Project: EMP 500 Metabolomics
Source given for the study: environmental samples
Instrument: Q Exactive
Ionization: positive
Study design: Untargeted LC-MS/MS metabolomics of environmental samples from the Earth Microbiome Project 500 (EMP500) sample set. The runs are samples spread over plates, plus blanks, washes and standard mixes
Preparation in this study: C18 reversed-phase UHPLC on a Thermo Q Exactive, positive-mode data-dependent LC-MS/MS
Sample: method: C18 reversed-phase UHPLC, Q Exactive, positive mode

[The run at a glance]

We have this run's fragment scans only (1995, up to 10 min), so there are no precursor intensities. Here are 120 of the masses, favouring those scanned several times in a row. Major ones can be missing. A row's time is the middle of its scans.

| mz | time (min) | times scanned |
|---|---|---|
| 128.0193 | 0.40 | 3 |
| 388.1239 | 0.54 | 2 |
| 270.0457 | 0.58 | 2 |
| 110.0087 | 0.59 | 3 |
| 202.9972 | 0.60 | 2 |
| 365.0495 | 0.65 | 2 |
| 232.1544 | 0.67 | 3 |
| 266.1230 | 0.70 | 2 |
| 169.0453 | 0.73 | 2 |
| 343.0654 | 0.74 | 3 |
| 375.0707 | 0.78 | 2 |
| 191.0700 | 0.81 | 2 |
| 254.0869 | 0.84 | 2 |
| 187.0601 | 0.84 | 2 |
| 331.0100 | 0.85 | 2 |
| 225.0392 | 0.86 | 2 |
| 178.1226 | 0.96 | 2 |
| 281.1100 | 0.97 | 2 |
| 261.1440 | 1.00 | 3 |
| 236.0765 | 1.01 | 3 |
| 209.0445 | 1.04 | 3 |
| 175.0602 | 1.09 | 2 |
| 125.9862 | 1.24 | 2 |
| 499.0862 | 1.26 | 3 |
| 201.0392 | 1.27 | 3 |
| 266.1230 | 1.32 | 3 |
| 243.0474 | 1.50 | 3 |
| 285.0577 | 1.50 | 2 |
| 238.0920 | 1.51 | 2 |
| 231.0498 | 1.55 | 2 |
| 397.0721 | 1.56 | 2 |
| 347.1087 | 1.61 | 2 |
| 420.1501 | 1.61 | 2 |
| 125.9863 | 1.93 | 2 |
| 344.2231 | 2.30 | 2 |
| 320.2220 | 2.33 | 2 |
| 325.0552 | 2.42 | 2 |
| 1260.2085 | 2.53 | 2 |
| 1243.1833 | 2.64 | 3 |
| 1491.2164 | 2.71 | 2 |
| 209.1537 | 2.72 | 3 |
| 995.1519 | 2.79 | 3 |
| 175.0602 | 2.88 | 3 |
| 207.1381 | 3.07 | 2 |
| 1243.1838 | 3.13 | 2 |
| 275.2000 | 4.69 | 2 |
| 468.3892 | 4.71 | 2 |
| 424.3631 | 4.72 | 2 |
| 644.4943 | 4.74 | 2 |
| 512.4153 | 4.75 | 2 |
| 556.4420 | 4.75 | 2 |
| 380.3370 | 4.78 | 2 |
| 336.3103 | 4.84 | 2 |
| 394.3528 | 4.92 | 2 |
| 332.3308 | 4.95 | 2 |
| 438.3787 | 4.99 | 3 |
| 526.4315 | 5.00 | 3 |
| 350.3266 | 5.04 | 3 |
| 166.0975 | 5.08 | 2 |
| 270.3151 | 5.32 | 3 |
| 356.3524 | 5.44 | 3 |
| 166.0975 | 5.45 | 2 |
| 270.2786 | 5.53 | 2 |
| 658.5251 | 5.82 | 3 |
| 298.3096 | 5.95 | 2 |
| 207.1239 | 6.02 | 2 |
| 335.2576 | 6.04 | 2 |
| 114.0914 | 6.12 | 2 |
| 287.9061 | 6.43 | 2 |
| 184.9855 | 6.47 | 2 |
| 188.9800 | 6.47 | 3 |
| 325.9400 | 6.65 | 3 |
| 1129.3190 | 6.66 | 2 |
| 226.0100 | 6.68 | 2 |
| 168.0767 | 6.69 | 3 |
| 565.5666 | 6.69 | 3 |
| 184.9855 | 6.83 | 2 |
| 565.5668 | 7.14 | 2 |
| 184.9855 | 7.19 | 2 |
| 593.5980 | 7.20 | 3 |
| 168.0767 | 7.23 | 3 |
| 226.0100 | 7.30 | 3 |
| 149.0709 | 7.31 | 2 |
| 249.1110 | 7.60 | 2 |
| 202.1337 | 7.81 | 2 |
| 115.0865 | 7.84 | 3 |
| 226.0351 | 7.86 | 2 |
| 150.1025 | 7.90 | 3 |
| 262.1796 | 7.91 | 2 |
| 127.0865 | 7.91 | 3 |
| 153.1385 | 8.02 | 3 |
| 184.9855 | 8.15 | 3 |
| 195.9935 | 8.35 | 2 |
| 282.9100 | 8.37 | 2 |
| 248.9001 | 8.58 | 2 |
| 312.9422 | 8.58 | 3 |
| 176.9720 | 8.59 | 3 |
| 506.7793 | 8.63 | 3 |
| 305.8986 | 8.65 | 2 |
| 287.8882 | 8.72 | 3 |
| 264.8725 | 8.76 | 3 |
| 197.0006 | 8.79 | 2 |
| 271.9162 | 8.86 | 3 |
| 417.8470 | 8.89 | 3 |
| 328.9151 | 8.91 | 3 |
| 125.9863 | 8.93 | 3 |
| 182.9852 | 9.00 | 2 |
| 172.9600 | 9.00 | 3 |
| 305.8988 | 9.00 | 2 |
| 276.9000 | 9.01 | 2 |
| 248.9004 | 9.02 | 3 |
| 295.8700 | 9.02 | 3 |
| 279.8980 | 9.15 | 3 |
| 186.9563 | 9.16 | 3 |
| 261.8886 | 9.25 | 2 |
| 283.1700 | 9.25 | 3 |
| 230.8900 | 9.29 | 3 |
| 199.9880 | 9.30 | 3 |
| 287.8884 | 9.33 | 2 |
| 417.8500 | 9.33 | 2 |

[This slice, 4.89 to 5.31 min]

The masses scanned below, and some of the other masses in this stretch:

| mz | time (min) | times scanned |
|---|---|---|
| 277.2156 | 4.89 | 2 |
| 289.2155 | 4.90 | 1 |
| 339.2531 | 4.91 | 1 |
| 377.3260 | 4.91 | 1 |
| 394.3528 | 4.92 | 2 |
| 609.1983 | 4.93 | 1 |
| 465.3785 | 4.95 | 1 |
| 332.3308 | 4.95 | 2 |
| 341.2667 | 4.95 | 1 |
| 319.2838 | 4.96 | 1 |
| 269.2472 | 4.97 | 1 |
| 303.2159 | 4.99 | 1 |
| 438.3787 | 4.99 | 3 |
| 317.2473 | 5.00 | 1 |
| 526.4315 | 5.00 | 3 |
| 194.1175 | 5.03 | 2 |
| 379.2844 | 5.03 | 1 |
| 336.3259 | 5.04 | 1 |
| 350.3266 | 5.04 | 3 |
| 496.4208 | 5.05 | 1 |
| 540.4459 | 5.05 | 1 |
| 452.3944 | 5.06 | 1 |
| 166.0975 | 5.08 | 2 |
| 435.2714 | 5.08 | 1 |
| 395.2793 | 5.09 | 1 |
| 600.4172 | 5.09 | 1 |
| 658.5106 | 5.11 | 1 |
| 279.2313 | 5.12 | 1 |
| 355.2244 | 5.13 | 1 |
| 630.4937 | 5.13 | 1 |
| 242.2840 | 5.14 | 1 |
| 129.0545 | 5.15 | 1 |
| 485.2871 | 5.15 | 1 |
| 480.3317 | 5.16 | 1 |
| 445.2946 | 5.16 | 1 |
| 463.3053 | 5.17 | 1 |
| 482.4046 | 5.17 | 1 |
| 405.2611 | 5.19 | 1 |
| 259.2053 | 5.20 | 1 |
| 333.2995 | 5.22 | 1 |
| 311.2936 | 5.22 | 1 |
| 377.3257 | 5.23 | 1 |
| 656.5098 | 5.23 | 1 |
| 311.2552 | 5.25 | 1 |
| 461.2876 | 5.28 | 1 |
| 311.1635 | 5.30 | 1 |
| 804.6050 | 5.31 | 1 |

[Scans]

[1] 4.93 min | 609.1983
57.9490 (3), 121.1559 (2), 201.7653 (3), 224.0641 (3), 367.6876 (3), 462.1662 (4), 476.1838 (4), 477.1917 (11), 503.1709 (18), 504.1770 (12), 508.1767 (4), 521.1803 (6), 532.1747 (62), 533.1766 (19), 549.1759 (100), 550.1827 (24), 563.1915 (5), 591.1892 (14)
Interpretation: Precursor loses H2O to 591.1892, C2H4O2 to 549.1759. Tentative formulas, best first: C33H29N4O8+, score 0.21. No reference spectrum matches.

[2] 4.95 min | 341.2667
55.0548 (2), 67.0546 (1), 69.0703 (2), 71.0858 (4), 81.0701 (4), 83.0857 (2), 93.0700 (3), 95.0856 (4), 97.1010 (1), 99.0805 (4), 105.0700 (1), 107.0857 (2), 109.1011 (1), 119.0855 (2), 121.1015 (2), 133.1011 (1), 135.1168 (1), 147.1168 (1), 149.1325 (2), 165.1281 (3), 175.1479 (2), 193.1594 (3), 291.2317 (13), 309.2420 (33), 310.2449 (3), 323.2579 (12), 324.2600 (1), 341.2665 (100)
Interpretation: C20H37O4+; most likely C20H36O4 as [M+H]+. No structure assigned. (p = 0.88).
Peak formulas, by exact mass: 341.2665 precursor; 323.2579 C20H35O3+ (H2O lost); 309.2420 C19H33O3+ (CH4O lost); 291.2317 C19H31O2+; 193.1594 C13H21O+; 175.1479 C13H19+; 165.1281 C11H17O+; 149.1325 C11H17+; 147.1168 C11H15+; 135.1168 C10H15+; 121.1015 C9H13+; 119.0855 C9H11+; 109.1011 C8H13+; 107.0857 C8H11+; 99.0805 C6H11O+; 97.1010 C7H13+; 95.0856 C7H11+; 93.0700 C7H9+; 83.0857 C6H11+; 81.0701 C6H9+; 71.0858 C5H11+; 69.0703 C5H9+; 55.0548 C4H7+

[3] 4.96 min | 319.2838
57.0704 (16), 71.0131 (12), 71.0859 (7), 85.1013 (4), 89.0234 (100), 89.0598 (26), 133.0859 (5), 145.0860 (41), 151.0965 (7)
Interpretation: Tentatively Triethylene Glycol Monododecyl Ether, CCCCCCCCCCCCOCCOCCOCCO or a related isomer (C18H38O4, [M+H]+). (p = 0.61).
Peak formulas, by exact mass: 151.0965 C6H15O4+; 145.0860 C7H13O3+; 89.0234 C3H5O3+; 85.1013 C6H13+; 71.0859 C5H11+; 71.0131 C3H3O2+; 57.0704 C4H9+

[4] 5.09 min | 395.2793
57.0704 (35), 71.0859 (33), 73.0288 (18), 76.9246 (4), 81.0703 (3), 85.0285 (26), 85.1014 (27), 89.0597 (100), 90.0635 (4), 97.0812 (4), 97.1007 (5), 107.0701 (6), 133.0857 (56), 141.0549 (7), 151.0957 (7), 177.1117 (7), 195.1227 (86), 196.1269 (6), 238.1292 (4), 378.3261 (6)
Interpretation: Ion formula probably C23H39O5+. Another ion of the same compound would help confirm this. (p = 0.89).
Peak formulas, by exact mass: 195.1227 C8H19O5+; 151.0957 C6H15O4+; 141.0549 C7H9O3+; 107.0701 C4H11O3+; 97.1007 C7H13+; 85.1014 C6H13+; 85.0285 C4H5O2+; 73.0288 C3H5O2+; 71.0859 C5H11+; 57.0704 C4H9+

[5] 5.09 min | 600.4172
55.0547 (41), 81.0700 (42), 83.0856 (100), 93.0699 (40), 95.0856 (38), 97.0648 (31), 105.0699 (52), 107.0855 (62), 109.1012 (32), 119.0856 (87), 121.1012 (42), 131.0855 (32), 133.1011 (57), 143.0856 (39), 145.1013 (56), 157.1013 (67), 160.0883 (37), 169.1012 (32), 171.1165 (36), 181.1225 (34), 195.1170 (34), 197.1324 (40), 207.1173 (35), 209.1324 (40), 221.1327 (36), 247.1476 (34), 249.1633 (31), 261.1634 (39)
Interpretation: Fragments with one fitting formula: 171.1165 C13H15+, 169.1012 C13H13+, 157.1013 C12H13+, 145.1013 C11H13+, 143.0856 C11H11+, 133.1011 C10H13+, 131.0855 C10H11+, 121.1012 C9H13+, 119.0856 C9H11+, 109.1012 C8H13+, 107.0855 C8H11+, 105.0699 C8H9+, 95.0856 C7H11+, 93.0699 C7H9+, 83.0856 C6H11+, 81.0700 C6H9+, 55.0547 C4H7+. Tentative formulas, best first: C36H59NO4P+, score 0.19. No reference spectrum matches.

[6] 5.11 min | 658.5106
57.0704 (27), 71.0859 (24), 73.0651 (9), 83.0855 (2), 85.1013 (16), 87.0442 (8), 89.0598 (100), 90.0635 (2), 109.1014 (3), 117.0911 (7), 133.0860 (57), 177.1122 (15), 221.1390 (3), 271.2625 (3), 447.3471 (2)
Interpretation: Tentatively C13-Alcohol-10-ethoxylate, CCCCCCCCCCCCCOCCOCCOCCOCCOCCOCCOCCOCCOCCOCCO or a related isomer (C33H68O11, [M+NH4]+). (p = 0.52). Class: Organooxygen compounds.
Peak formulas, by exact mass: 177.1122 C8H17O4+; 133.0860 C6H13O3+; 117.0911 C6H13O2+; 89.0598 C4H9O2+; 87.0442 C4H7O2+; 85.1013 C6H13+; 73.0651 C4H9O+; 71.0859 C5H11+; 57.0704 C4H9+
Candidates for C33H68O11 [M+NH4]+, with the chance of each: C13-Alcohol-10-ethoxylate, CCCCCCCCCCCCCOCCOCCOCCOCCOCCOCCOCCOCCOCCOCCO: 38%; CC(C)CCCCCCCCCCOCCOCCOCCOCCOCCOCCOCCOCCOCCOCCO: 4%; not listed: 58%

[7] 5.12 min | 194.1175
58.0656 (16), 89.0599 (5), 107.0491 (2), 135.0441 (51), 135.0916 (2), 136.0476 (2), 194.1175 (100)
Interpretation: C11H16NO2+; most likely C11H16NO2 as [M]+. No structure assigned. (p = 0.87).
Peak formulas, by exact mass: 194.1175 precursor; 135.0441 C8H7O2+ (C3H9N lost); 58.0656 C3H8N+
Candidates for C11H16NO2 [M]+, with the chance of each: (4-carboxyphenyl)methyl-trimethylazanium, C[N+](C)(C)Cc1ccc(C(=O)O)cc1: 57%; (3-carboxyphenyl)methyl-trimethylazanium, C[N+](C)(C)Cc1cccc(C(=O)O)c1: 6%; not listed: 37%

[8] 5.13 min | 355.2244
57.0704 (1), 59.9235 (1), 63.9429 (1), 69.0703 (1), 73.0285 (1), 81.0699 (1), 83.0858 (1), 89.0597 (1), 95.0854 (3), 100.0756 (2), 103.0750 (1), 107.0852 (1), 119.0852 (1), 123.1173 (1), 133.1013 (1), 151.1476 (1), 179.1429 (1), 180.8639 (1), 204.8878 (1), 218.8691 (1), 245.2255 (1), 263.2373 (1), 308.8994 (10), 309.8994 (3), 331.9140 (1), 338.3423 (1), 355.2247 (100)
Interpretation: Ion formula probably C23H31O3+. This scan alone may not settle the call.

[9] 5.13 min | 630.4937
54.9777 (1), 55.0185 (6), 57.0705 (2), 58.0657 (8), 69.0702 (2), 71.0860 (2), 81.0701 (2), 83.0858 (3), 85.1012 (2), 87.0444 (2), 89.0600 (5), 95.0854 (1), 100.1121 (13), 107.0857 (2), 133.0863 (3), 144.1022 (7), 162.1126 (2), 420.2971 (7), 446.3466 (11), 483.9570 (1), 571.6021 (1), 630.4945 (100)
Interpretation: Tentative formulas, best first: C35H68NO8+, score 0.58. Under C35H68NO8+: assigned ions: 446.3466 C24H48NO6+, 420.2971 C21H42NO7+, 162.1126 C7H16NO3+, 144.1022 C7H14NO2+, 107.0857 C8H11+, 100.1121 C6H14N+, 95.0854 C7H11+, 87.0444 C4H7O2+, 85.1012 C6H13+, 83.0858 C6H11+, 81.0701 C6H9+, 71.0860 C5H11+, 69.0702 C5H9+, 58.0657 C3H8N+, 57.0705 C4H9+, 55.0185 C3H3O+. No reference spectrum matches.

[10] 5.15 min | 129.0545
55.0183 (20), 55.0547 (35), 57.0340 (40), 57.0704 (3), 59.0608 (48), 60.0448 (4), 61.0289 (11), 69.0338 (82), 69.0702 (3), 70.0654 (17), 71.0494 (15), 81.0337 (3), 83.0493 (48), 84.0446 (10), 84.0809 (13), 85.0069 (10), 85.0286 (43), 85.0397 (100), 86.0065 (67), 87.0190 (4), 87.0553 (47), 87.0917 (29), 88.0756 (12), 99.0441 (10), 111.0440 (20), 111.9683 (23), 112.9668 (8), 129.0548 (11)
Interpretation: Precursor loses H2O to 111.0440, CH2O2 to 83.0493, C2H4O2 to 69.0338, C2H2O3 to 55.0547. Fragments with one fitting formula: 87.0553 C3H7N2O+, 85.0397 C3H5N2O+, 85.0286 C4H5O2+, 84.0446 C4H6NO+, 83.0493 C5H7O+, 71.0494 C4H7O+, 69.0338 C4H5O+, 61.0289 C2H5O2+, 59.0608 C2H7N2+, 57.0340 C3H5O+, 55.0547 C4H7+, 55.0183 C3H3O+. No formula scored well. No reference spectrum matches.

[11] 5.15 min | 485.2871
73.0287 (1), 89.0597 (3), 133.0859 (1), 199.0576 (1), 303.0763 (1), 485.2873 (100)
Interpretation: C27H42NaO6+; most likely C27H42O6 as [M+Na]+. No structure assigned. Another ion of the same compound would help confirm this. (p = 0.82).
Peak formulas, by exact mass: 485.2873 precursor; 199.0576 C7H12NaO5+; 73.0287 C3H5O2+

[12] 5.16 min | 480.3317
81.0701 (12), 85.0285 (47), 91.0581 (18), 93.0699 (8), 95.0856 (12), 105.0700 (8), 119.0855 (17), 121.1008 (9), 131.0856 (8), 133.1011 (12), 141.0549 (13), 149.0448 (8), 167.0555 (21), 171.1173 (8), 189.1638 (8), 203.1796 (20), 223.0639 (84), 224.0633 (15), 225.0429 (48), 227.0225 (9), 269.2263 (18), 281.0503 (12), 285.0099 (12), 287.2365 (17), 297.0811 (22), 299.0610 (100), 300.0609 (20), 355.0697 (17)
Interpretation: Comes out with scan 11, and together they fit one molecule, C27H42O6, as [M+Na]+ there and [M+NH4]+ here. Without that clue: Fragments with one fitting formula: 171.1173 C13H15+, 141.0549 C7H9O3+, 133.1011 C10H13+, 131.0856 C10H11+, 121.1008 C9H13+, 119.0855 C9H11+, 105.0700 C8H9+, 95.0856 C7H11+, 93.0699 C7H9+, 85.0285 C4H5O2+, 81.0701 C6H9+. No formula scored well. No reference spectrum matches.

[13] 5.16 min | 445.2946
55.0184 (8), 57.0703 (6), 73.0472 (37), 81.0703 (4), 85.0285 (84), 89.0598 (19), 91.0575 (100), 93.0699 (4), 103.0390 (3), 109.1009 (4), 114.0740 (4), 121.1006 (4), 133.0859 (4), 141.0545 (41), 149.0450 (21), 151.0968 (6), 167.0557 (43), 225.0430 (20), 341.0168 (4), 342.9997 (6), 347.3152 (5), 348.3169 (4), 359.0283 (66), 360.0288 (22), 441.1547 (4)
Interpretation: Composition C27H41O5+; not identified further. This scan alone may not settle the call. Much of the strong signal is not assigned to this ion.

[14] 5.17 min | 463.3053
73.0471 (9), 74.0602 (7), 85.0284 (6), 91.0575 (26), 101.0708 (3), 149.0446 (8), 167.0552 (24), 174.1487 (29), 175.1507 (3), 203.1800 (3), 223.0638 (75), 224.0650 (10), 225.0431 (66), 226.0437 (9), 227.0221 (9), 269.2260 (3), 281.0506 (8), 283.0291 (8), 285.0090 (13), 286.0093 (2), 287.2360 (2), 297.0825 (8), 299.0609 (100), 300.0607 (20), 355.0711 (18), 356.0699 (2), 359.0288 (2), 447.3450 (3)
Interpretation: Elutes with scan 11, and the two masses fit one molecule, C27H42O6, as [M+Na]+ there and [M+H]+ here. From this scan alone: Likely siloxane background ion. (p = 0.95)

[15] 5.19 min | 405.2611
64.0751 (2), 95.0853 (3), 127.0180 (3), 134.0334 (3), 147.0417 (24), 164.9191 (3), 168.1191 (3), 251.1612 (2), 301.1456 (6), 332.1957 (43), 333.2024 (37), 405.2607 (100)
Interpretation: Ion formula probably C22H38NaO5+. (p = 0.51).
Peak formulas, by exact mass: 405.2607 precursor; 333.2024 C18H30NaO4+ (C4H8O lost); 332.1957 C18H29NaO4+•; 251.1612 C13H24NaO3+; 147.0417 C7H8NaO2+; 95.0853 C7H11+
Candidates for C22H38O5 [M+Na]+, with the chance of each: 1-(1-ethoxyethoxy)-4-(1,1,1-trimethoxynonan-2-yl)benzene, CCCCCCCC(c1ccc(OC(C)OCC)cc1)C(OC)(OC)OC: 10%; not listed: 90%

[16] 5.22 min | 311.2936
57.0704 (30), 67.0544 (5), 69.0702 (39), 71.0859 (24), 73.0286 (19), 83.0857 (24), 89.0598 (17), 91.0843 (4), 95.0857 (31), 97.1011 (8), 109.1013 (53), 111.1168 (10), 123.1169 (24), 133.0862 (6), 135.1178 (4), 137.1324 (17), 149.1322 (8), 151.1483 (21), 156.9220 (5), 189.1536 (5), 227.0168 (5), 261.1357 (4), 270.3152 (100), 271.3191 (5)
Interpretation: Ion formula probably C20H39O2+. (p = 0.76).
Peak formulas, by exact mass: 151.1483 C11H19+; 149.1322 C11H17+; 137.1324 C10H17+; 135.1178 C10H15+; 123.1169 C9H15+; 111.1168 C8H15+; 109.1013 C8H13+; 97.1011 C7H13+; 95.0857 C7H11+; 83.0857 C6H11+; 73.0286 C3H5O2+; 71.0859 C5H11+; 69.0702 C5H9+; 67.0544 C5H7+; 57.0704 C4H9+

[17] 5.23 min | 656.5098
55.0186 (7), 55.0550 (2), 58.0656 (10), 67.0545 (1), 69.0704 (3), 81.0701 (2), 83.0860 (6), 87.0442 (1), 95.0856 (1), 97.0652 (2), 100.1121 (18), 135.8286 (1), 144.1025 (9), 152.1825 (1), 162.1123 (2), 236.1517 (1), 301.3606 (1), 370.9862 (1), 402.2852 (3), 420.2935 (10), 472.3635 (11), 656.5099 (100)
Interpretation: Ion formula probably C37H70NO8+.
Peak formulas, by exact mass: 656.5099 precursor; 472.3635 C26H50NO6+; 420.2935 C21H42NO7+; 402.2852 C21H40NO6+; 162.1123 C7H16NO3+; 144.1025 C7H14NO2+; 100.1121 C6H14N+; 97.0652 C6H9O+; 95.0856 C7H11+; 87.0442 C4H7O2+; 83.0860 C6H11+; 81.0701 C6H9+; 69.0704 C5H9+; 67.0545 C5H7+; 58.0656 C3H8N+; 55.0550 C4H7+; 55.0186 C3H3O+

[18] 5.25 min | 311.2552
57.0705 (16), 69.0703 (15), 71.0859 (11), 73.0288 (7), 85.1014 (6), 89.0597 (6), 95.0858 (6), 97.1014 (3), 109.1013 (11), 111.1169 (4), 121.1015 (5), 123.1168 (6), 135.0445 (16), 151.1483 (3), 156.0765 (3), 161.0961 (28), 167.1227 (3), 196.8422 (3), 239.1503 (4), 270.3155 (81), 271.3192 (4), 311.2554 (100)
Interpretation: Fragments with one fitting formula: 109.1013 C8H13+, 95.0858 C7H11+, 89.0597 C4H9O2+, 85.1014 C6H13+, 73.0288 C3H5O2+, 71.0859 C5H11+, 69.0703 C5H9+, 57.0705 C4H9+. No formula scored well. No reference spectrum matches.

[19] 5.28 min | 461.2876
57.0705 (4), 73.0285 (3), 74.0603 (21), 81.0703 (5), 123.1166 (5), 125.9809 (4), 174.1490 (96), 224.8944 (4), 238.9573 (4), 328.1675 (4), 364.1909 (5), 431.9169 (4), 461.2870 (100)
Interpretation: Ion formula probably C27H41O6+. This scan alone may not settle the call. Much of the strong signal is not assigned to this ion.

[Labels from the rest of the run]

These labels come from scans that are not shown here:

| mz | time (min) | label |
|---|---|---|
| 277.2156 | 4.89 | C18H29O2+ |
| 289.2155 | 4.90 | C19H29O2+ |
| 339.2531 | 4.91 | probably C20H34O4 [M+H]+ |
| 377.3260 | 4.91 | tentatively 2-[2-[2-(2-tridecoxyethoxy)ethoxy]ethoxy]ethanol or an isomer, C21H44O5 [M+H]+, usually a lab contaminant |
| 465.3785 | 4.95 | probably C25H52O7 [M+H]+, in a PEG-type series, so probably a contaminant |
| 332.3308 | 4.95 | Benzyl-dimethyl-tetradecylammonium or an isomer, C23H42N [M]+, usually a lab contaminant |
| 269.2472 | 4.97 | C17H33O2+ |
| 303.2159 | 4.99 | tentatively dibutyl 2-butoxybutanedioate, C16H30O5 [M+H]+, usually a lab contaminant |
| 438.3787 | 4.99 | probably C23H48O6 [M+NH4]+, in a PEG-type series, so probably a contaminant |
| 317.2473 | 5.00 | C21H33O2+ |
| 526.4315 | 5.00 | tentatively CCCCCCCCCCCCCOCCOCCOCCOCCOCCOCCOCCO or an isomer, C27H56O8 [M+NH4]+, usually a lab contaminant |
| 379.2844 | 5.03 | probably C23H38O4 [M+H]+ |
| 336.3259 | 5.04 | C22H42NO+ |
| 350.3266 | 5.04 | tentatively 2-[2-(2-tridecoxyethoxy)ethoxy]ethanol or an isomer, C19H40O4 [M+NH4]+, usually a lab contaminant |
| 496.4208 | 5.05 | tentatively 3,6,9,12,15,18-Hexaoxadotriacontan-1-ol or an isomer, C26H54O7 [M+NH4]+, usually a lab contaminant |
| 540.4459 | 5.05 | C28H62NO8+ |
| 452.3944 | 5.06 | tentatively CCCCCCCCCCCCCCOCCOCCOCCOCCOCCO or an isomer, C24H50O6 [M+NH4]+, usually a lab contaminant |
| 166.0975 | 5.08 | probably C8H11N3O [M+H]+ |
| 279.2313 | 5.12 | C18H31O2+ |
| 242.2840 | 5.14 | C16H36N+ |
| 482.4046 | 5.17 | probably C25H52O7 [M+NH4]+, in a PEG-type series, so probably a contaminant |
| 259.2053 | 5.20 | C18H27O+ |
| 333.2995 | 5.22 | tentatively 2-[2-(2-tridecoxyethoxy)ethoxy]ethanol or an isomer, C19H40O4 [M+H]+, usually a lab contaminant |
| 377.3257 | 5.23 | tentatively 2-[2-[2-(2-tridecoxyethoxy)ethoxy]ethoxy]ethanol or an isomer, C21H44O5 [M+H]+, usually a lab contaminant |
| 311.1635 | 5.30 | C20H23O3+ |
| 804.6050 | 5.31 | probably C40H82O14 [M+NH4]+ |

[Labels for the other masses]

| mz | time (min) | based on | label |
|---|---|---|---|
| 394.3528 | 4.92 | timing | probably [M+NH4]+ of the molecule that gives 377.3260 (C21H44O5), usually a lab contaminant |
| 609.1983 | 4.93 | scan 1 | no label |
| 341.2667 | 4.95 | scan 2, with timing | probably C20H36O4 [M+H]+, though it may just be [M+Na]+ of the molecule that gives 319.2838 (tentatively Triethylene Glycol Monododecyl Ether or an isomer), usually a lab contaminant |
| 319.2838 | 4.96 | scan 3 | tentatively Triethylene Glycol Monododecyl Ether or an isomer, C18H38O4 [M+H]+, usually a lab contaminant |
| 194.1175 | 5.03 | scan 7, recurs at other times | probably C11H16NO2 [M]+ (perhaps background, or a peak's tail) |
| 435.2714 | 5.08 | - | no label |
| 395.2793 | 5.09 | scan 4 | tentatively C23H39O5+ |
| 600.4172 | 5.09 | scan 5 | no label |
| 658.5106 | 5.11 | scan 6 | tentatively C13-Alcohol-10-ethoxylate or an isomer, C33H68O11 [M+NH4]+, usually a lab contaminant |
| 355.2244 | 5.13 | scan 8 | tentatively C23H31O3+ |
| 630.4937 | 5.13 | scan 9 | no label |
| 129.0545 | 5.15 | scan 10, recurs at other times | no label (perhaps background, or a peak's tail) |
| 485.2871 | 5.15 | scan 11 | probably C27H42O6 [M+Na]+ |
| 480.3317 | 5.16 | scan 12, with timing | probably [M+NH4]+ of the molecule that gives 485.2871 (C27H42O6) |
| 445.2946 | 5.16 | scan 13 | probably C27H41O5+ (the spectrum may be mixed) |
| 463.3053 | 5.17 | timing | probably [M+H]+ of the molecule that gives 485.2871 (C27H42O6) |
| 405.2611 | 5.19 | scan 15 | tentatively C22H38NaO5+ |
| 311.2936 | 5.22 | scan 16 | tentatively C20H39O2+ |
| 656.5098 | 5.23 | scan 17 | tentatively C37H70NO8+ |
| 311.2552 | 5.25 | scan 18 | no label |
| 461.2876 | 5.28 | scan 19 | tentatively C27H41O6+ (the spectrum may be mixed) |

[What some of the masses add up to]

- At 4.91 min, 2 masses probably come from one molecule, tentatively 2-[2-[2-(2-tridecoxyethoxy)ethoxy]ethoxy]ethanol or an isomer (C21H44O5), usually a lab contaminant: 377.3260 [M+H]+ and 394.3528 [M+NH4]+.
- At 5.15 min, 3 masses probably come from one molecule, C27H42O6: 485.2871 [M+Na]+, 463.3053 [M+H]+ and 480.3317 [M+NH4]+.